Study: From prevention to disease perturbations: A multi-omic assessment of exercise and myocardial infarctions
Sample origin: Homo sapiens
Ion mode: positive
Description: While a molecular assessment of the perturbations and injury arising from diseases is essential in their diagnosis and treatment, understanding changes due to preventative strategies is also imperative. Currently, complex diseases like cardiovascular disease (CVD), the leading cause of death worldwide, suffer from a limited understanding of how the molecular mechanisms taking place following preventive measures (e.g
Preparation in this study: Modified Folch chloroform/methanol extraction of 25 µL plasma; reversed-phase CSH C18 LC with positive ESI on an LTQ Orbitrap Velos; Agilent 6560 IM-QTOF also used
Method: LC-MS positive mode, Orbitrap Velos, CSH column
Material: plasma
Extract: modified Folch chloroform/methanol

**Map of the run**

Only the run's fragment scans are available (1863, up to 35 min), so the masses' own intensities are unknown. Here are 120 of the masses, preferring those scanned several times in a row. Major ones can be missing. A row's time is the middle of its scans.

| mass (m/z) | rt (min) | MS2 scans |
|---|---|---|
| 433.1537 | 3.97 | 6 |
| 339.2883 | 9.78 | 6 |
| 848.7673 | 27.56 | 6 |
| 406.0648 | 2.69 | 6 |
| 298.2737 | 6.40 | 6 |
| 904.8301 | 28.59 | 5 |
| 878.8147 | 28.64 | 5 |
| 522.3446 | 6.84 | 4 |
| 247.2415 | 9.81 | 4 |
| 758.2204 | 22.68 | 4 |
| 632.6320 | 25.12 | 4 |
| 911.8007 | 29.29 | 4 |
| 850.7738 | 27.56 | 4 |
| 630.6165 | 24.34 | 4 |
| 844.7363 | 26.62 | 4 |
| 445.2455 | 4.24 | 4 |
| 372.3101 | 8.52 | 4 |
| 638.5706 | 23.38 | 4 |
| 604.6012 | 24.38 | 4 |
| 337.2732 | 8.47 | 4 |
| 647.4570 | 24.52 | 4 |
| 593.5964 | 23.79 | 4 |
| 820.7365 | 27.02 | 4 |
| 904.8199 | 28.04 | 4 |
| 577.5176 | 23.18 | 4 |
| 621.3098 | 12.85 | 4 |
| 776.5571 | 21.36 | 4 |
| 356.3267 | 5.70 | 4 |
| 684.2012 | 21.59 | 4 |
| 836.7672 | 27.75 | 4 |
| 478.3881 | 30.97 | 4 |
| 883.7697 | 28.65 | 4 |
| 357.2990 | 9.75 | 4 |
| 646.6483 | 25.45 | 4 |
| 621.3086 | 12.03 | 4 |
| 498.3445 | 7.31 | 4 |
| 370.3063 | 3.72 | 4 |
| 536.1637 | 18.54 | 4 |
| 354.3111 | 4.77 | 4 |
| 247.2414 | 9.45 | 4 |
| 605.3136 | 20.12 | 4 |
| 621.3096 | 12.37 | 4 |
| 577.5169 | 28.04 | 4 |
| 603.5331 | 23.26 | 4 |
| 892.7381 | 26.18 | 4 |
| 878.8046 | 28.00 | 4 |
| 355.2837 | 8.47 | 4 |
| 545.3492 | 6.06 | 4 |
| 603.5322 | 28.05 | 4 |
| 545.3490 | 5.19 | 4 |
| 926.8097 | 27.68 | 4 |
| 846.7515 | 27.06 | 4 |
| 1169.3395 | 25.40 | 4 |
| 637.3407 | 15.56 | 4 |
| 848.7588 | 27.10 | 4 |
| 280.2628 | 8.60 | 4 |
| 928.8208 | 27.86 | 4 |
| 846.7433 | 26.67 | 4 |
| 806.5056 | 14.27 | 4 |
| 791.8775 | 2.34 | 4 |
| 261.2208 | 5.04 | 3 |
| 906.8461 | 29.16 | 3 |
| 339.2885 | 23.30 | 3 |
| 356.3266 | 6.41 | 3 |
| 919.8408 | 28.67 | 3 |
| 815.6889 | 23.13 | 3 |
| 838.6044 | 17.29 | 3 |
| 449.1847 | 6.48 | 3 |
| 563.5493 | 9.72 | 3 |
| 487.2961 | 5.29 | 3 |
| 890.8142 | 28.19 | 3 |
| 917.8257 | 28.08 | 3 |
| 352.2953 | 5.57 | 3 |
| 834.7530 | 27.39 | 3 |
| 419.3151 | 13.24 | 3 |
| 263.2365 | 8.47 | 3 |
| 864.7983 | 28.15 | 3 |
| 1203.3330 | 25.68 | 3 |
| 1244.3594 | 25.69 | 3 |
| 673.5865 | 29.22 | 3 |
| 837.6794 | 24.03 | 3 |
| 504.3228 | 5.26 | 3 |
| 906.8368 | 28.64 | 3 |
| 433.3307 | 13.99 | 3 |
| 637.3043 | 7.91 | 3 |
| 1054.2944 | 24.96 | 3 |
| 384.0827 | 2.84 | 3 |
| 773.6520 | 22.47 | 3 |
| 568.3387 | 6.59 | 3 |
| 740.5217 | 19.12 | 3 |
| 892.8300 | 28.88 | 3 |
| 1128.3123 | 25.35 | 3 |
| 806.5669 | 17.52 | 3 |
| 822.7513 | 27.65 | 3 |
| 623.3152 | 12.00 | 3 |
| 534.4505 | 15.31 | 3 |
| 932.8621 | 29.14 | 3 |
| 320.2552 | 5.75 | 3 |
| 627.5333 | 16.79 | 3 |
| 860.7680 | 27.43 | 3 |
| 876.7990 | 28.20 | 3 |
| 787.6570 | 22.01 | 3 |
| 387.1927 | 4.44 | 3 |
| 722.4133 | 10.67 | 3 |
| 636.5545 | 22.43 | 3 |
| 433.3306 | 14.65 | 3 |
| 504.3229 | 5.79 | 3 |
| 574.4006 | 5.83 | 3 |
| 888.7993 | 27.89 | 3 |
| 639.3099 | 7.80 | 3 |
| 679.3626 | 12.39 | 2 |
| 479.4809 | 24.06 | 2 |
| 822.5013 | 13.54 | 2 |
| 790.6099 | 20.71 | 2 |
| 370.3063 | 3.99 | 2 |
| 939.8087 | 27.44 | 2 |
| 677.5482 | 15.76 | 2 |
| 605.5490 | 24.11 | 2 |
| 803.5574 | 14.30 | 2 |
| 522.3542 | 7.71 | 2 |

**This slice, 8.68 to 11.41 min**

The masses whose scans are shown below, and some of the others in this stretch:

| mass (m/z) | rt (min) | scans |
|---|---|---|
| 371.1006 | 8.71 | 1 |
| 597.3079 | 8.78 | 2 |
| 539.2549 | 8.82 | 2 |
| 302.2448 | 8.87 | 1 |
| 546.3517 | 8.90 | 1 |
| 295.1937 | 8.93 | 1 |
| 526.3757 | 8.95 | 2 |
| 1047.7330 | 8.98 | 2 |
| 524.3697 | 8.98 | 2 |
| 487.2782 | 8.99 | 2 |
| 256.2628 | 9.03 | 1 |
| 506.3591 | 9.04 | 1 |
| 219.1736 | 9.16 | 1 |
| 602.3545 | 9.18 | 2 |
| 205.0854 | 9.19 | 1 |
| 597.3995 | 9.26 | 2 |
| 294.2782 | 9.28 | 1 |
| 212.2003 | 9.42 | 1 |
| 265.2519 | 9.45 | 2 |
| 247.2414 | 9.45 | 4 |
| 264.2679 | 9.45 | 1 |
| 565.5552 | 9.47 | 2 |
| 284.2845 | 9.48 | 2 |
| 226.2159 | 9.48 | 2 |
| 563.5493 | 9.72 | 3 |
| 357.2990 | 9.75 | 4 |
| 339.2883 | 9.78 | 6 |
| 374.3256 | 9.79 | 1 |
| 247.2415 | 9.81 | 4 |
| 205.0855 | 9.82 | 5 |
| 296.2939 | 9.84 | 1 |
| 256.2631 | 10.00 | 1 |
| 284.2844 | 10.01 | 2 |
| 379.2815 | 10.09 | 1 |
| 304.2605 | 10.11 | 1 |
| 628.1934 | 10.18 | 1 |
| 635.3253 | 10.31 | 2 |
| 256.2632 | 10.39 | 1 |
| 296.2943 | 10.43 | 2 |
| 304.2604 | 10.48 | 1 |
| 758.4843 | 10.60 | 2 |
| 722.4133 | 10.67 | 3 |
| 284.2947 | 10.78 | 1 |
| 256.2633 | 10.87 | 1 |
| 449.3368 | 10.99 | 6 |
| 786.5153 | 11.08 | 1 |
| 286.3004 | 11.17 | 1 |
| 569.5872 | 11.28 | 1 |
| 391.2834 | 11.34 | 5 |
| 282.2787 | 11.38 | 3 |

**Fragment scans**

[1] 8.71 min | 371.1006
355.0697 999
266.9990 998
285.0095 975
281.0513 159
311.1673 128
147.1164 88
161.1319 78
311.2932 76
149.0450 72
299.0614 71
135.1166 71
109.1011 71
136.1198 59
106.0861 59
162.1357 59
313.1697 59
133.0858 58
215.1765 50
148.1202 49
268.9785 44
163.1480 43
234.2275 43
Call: Fragments with one fitting formula: 161.1319 C12H17+, 147.1164 C11H15+, 135.1166 C10H15+, 109.1011 C8H13+, 106.0861 C4H12NO2+. No formula scored well. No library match.

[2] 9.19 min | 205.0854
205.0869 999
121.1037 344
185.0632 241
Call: The ion is C12H13O3+. A better scan would help confirm this.

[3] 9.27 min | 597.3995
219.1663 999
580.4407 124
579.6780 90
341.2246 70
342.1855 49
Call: Ion formula probably C34H53N4O5+. Another ion of the same compound would help confirm this. Some main peaks are unassigned, so the spectrum may be mixed.

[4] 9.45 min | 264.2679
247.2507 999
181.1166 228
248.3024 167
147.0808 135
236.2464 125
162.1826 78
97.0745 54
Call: Ion formula probably C18H34N+. A better scan would help confirm this. Some main peaks are unassigned, so the spectrum may be mixed.

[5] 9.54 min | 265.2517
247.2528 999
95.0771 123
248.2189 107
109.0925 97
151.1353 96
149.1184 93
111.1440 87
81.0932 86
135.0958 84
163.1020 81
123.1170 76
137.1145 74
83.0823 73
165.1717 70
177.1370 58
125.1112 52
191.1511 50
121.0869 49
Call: Ion formula probably C18H33O+. A better scan would help confirm this. Some main peaks are unassigned, so the spectrum may be mixed.

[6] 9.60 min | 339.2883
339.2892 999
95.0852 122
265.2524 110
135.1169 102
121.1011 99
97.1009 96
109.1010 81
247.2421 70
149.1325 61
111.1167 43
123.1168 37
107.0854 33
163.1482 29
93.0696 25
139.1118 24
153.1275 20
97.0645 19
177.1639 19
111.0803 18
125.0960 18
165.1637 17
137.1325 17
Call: Assigned product ions: 265.2524 C18H33O+, 135.1169 C10H15+, 121.1011 C9H13+, 95.0852 C7H11+. Ion C21H39O3+, likely [M+H-H2O]+ of C21H40O4; structure open.

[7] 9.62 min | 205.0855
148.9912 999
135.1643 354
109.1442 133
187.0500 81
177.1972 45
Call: Ion formula probably C12H13O3+. Some main peaks are unassigned, so the spectrum may be mixed.

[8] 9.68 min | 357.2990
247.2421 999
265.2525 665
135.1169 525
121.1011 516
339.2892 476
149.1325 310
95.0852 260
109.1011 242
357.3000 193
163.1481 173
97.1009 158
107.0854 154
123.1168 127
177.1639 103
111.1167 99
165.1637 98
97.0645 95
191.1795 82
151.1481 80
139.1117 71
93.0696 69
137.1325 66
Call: Appears at about the same time as scan 6, and together they fit one molecule, C21H40O4, as [M+H-H2O]+ there and [M+H]+ here. Losses: H2O (water) to 339.2892. C21H40O4, seen as [M+H]+: MG 18:1. (monoacylglycerol)

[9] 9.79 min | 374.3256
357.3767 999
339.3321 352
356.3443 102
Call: Ion formula probably C21H44NO4+. A better scan would help confirm this. Some main peaks are unassigned, so the spectrum may be mixed.

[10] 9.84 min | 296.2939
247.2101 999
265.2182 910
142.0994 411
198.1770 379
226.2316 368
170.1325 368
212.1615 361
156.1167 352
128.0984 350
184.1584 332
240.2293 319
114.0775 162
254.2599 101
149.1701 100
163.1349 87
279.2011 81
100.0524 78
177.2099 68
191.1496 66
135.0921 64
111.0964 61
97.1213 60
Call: Ion formula probably C19H38NO+. A better scan would help confirm this. Some main peaks are unassigned, so the spectrum may be mixed.

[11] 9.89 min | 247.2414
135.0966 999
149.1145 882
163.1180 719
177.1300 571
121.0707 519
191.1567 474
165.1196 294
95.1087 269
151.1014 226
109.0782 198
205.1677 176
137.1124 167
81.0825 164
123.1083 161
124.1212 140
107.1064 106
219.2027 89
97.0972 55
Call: The ion is C18H31+. A better scan would help confirm this. Some main peaks are unassigned, so the spectrum may be mixed.

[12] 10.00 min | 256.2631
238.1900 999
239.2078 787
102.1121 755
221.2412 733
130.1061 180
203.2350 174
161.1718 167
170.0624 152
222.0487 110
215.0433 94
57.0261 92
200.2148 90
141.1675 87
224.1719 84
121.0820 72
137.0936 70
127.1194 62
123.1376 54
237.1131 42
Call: Ion formula probably C16H34NO+. A better scan would help confirm this.

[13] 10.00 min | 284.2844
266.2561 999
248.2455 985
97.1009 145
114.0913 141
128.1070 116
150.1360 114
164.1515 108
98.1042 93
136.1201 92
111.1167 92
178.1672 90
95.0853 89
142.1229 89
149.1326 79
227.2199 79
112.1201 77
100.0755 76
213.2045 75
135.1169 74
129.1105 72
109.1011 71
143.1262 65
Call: No formula scored well. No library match.

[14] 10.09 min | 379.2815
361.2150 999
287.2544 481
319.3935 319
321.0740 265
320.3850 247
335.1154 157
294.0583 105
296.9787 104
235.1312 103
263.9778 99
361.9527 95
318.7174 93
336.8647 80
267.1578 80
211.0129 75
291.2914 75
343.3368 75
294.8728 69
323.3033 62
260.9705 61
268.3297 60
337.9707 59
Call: Ion formula probably C21H40NaO4+. Another ion of the same compound would help confirm this.

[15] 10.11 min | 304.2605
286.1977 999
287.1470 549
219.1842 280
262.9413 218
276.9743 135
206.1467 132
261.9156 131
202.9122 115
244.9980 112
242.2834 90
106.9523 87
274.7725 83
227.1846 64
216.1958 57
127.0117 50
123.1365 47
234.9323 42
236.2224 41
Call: The ion is C18H35NNaO+. Another ion of the same compound would help confirm this.

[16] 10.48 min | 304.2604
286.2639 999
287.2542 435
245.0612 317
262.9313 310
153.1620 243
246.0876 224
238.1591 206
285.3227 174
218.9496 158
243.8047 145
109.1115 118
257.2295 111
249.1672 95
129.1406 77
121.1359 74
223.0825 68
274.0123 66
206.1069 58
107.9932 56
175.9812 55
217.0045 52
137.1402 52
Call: The ion is C18H35NNaO+. Another ion of the same compound would help confirm this. Some main peaks are unassigned, so the spectrum may be mixed.

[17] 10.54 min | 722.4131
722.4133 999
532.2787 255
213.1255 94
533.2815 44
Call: Tentatively Antioxidant TH-1790, Cc1cc(C(C)(C)C)c(O)c(C)c1Cn1c(=O)n(Cc2c(C)cc(C(C)(C)C)c(O)c2C)c(=O)n(Cc2c(C)cc(C(C)(C)C)c(O)c2C)c1=O (C42H57N3O6, [M+Na]+). Class: Benzene and substituted derivatives.
Possible structures for C42H57N3O6 [M+Na]+ (probability): Antioxidant TH-1790, Cc1cc(C(C)(C)C)c(O)c(C)c1Cn1c(=O)n(Cc2c(C)cc(C(C)(C)C)c(O)c2C)c(=O)n(Cc2c(C)cc(C(C)(C)C)c(O)c2C)c1=O: 56% | CCc1cc(Cn2c(=O)n(Cc3cc(CC)c(O)c(C(C)(C)C)c3)c(=O)n(Cc3cc(CC)c(O)c(C(C)(C)C)c3)c2=O)cc(C(C)(C)C)c1O: 4% | CC(C)c1cc(Cn2c(=O)n(Cc3cc(C(C)C)c(O)c(C(C)C)c3)c(=O)n(Cc3cc(C(C)C)c(O)c(C(C)C)c3)c2=O)cc(C(C)C)c1O: 4% | none of these: 36%

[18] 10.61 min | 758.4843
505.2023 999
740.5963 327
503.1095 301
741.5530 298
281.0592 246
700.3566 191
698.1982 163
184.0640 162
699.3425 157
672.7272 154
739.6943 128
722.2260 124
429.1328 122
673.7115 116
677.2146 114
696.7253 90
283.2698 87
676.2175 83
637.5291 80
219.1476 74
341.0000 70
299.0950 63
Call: Ion formula probably C44H64N5O6+. Another ion of the same compound would help confirm this. Some main peaks are unassigned, so the spectrum may be mixed.

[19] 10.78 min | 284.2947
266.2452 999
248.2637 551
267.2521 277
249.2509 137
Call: Ion formula probably C18H38NO+. A better scan would help confirm this. Some main peaks are unassigned, so the spectrum may be mixed.

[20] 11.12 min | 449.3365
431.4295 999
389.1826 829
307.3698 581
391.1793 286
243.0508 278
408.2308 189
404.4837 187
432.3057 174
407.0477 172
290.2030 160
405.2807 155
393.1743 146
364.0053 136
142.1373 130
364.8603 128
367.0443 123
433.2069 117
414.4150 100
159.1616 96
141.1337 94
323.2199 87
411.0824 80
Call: Ion formula probably C26H45N2O4+. A better scan would help confirm this. Some main peaks are unassigned, so the spectrum may be mixed.

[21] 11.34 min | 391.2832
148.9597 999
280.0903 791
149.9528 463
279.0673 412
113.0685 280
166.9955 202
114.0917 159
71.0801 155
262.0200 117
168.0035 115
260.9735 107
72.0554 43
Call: Ion formula probably C24H39O4+. A better scan would help confirm this. Some main peaks are unassigned, so the spectrum may be mixed.

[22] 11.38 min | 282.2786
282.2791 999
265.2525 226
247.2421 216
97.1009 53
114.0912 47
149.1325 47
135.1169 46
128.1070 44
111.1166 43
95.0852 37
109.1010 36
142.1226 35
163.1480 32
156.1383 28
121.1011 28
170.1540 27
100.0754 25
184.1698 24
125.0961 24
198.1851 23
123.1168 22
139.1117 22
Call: Precursor loses NH3 to 265.2525, H2O + NH3 to 247.2421. Assigned ions: 265.2525 C18H33O+, 247.2421 C18H31+, 114.0912 C6H12NO+, 97.1009 C7H13+. Tentatively the lipid FA 18:1 amide (C18H35NO, [M+H]+).

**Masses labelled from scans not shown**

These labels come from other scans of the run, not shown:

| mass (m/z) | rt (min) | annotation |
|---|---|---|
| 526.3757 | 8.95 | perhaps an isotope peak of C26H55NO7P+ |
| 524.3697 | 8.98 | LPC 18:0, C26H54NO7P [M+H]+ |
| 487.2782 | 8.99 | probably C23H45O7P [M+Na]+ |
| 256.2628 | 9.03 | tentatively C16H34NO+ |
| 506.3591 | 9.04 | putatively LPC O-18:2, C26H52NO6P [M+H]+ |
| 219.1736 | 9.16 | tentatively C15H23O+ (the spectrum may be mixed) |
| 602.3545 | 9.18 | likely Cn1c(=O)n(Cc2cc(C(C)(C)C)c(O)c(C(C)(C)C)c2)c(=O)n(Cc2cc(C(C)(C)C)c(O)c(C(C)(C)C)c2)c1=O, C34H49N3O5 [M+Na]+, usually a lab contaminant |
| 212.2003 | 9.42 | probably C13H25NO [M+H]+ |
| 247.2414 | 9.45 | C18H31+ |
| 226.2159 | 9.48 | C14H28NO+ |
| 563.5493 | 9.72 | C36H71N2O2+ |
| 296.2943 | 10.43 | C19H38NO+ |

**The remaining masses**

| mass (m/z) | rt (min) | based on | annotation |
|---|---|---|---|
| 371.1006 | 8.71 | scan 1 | unknown |
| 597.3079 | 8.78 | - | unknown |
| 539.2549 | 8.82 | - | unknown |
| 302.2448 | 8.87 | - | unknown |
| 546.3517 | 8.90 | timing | probably [M+Na]+ of the molecule that gives 524.3697 (LPC 18:0) |
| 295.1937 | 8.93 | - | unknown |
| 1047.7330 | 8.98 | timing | probably [2M+H]+ of the molecule that gives 524.3697 (LPC 18:0) |
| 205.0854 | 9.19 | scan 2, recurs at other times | probably C12H13O3+ (perhaps background, or a peak's tail) |
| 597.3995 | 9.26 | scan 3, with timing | probably [M+NH4]+ of the molecule that gives 602.3545 (C34H49N3O5), usually a lab contaminant |
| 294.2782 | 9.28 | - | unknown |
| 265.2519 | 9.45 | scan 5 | tentatively C18H33O+ (the spectrum may be mixed) |
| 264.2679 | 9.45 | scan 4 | tentatively C18H34N+ (the spectrum may be mixed) |
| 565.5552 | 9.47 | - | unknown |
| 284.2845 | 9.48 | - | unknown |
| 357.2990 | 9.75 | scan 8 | putatively MG 18:1, C21H40O4 [M+H]+ |
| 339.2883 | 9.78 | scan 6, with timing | probably [M+H-H2O]+ of the molecule that gives 357.2990 (putatively MG 18:1) |
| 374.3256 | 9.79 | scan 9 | tentatively C21H44NO4+ (the spectrum may be mixed) |
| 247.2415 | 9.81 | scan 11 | probably C18H31+ (the spectrum may be mixed) |
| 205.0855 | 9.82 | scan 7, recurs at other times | tentatively C12H13O3+ (the spectrum may be mixed) (perhaps background, or a peak's tail) |
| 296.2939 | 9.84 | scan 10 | tentatively C19H38NO+ (the spectrum may be mixed) |
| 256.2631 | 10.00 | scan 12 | tentatively C16H34NO+ |
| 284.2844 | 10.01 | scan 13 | unknown |
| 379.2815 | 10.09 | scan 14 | tentatively C21H40NaO4+ |
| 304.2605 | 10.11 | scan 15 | probably C18H35NNaO+ |
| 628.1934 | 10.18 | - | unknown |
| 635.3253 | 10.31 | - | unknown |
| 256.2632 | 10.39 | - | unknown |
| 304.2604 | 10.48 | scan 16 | probably C18H35NNaO+ (the spectrum may be mixed) |
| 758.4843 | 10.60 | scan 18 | tentatively C44H64N5O6+ (the spectrum may be mixed) |
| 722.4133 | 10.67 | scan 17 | tentatively Antioxidant TH-1790, C42H57N3O6 [M+Na]+, usually a lab contaminant |
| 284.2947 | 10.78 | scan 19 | tentatively C18H38NO+ (the spectrum may be mixed) |
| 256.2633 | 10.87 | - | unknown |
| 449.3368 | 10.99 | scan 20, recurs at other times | tentatively C26H45N2O4+ (the spectrum may be mixed) (perhaps background, or a peak's tail) |
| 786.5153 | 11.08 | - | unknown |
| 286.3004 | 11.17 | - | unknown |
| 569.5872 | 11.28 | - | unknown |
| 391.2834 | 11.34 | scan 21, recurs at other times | tentatively C24H39O4+ (the spectrum may be mixed) (perhaps background, or a peak's tail) |
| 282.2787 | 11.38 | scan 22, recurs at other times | tentatively FA 18:1 amide, C18H35NO [M+H]+, usually a lab contaminant (perhaps background, or a peak's tail) |

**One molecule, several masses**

- At 8.98 min, 3 masses probably come from one molecule, LPC 18:0 (C26H54NO7P): 524.3697 [M+H]+, 546.3517 [M+Na]+ and 1047.7330 [2M+H]+.
- At 9.18 min, 2 masses probably come from one molecule, likely Cn1c(=O)n(Cc2cc(C(C)(C)C)c(O)c(C(C)(C)C)c2)c(=O)n(Cc2cc(C(C)(C)C)c(O)c(C(C)(C)C)c2)c1=O (C34H49N3O5), usually a lab contaminant: 602.3545 [M+Na]+ and 597.3995 [M+NH4]+.
- At 9.75 min, 2 masses probably come from one molecule, putatively MG 18:1 (C21H40O4): 357.2990 [M+H]+ and 339.2883 [M+H-H2O]+.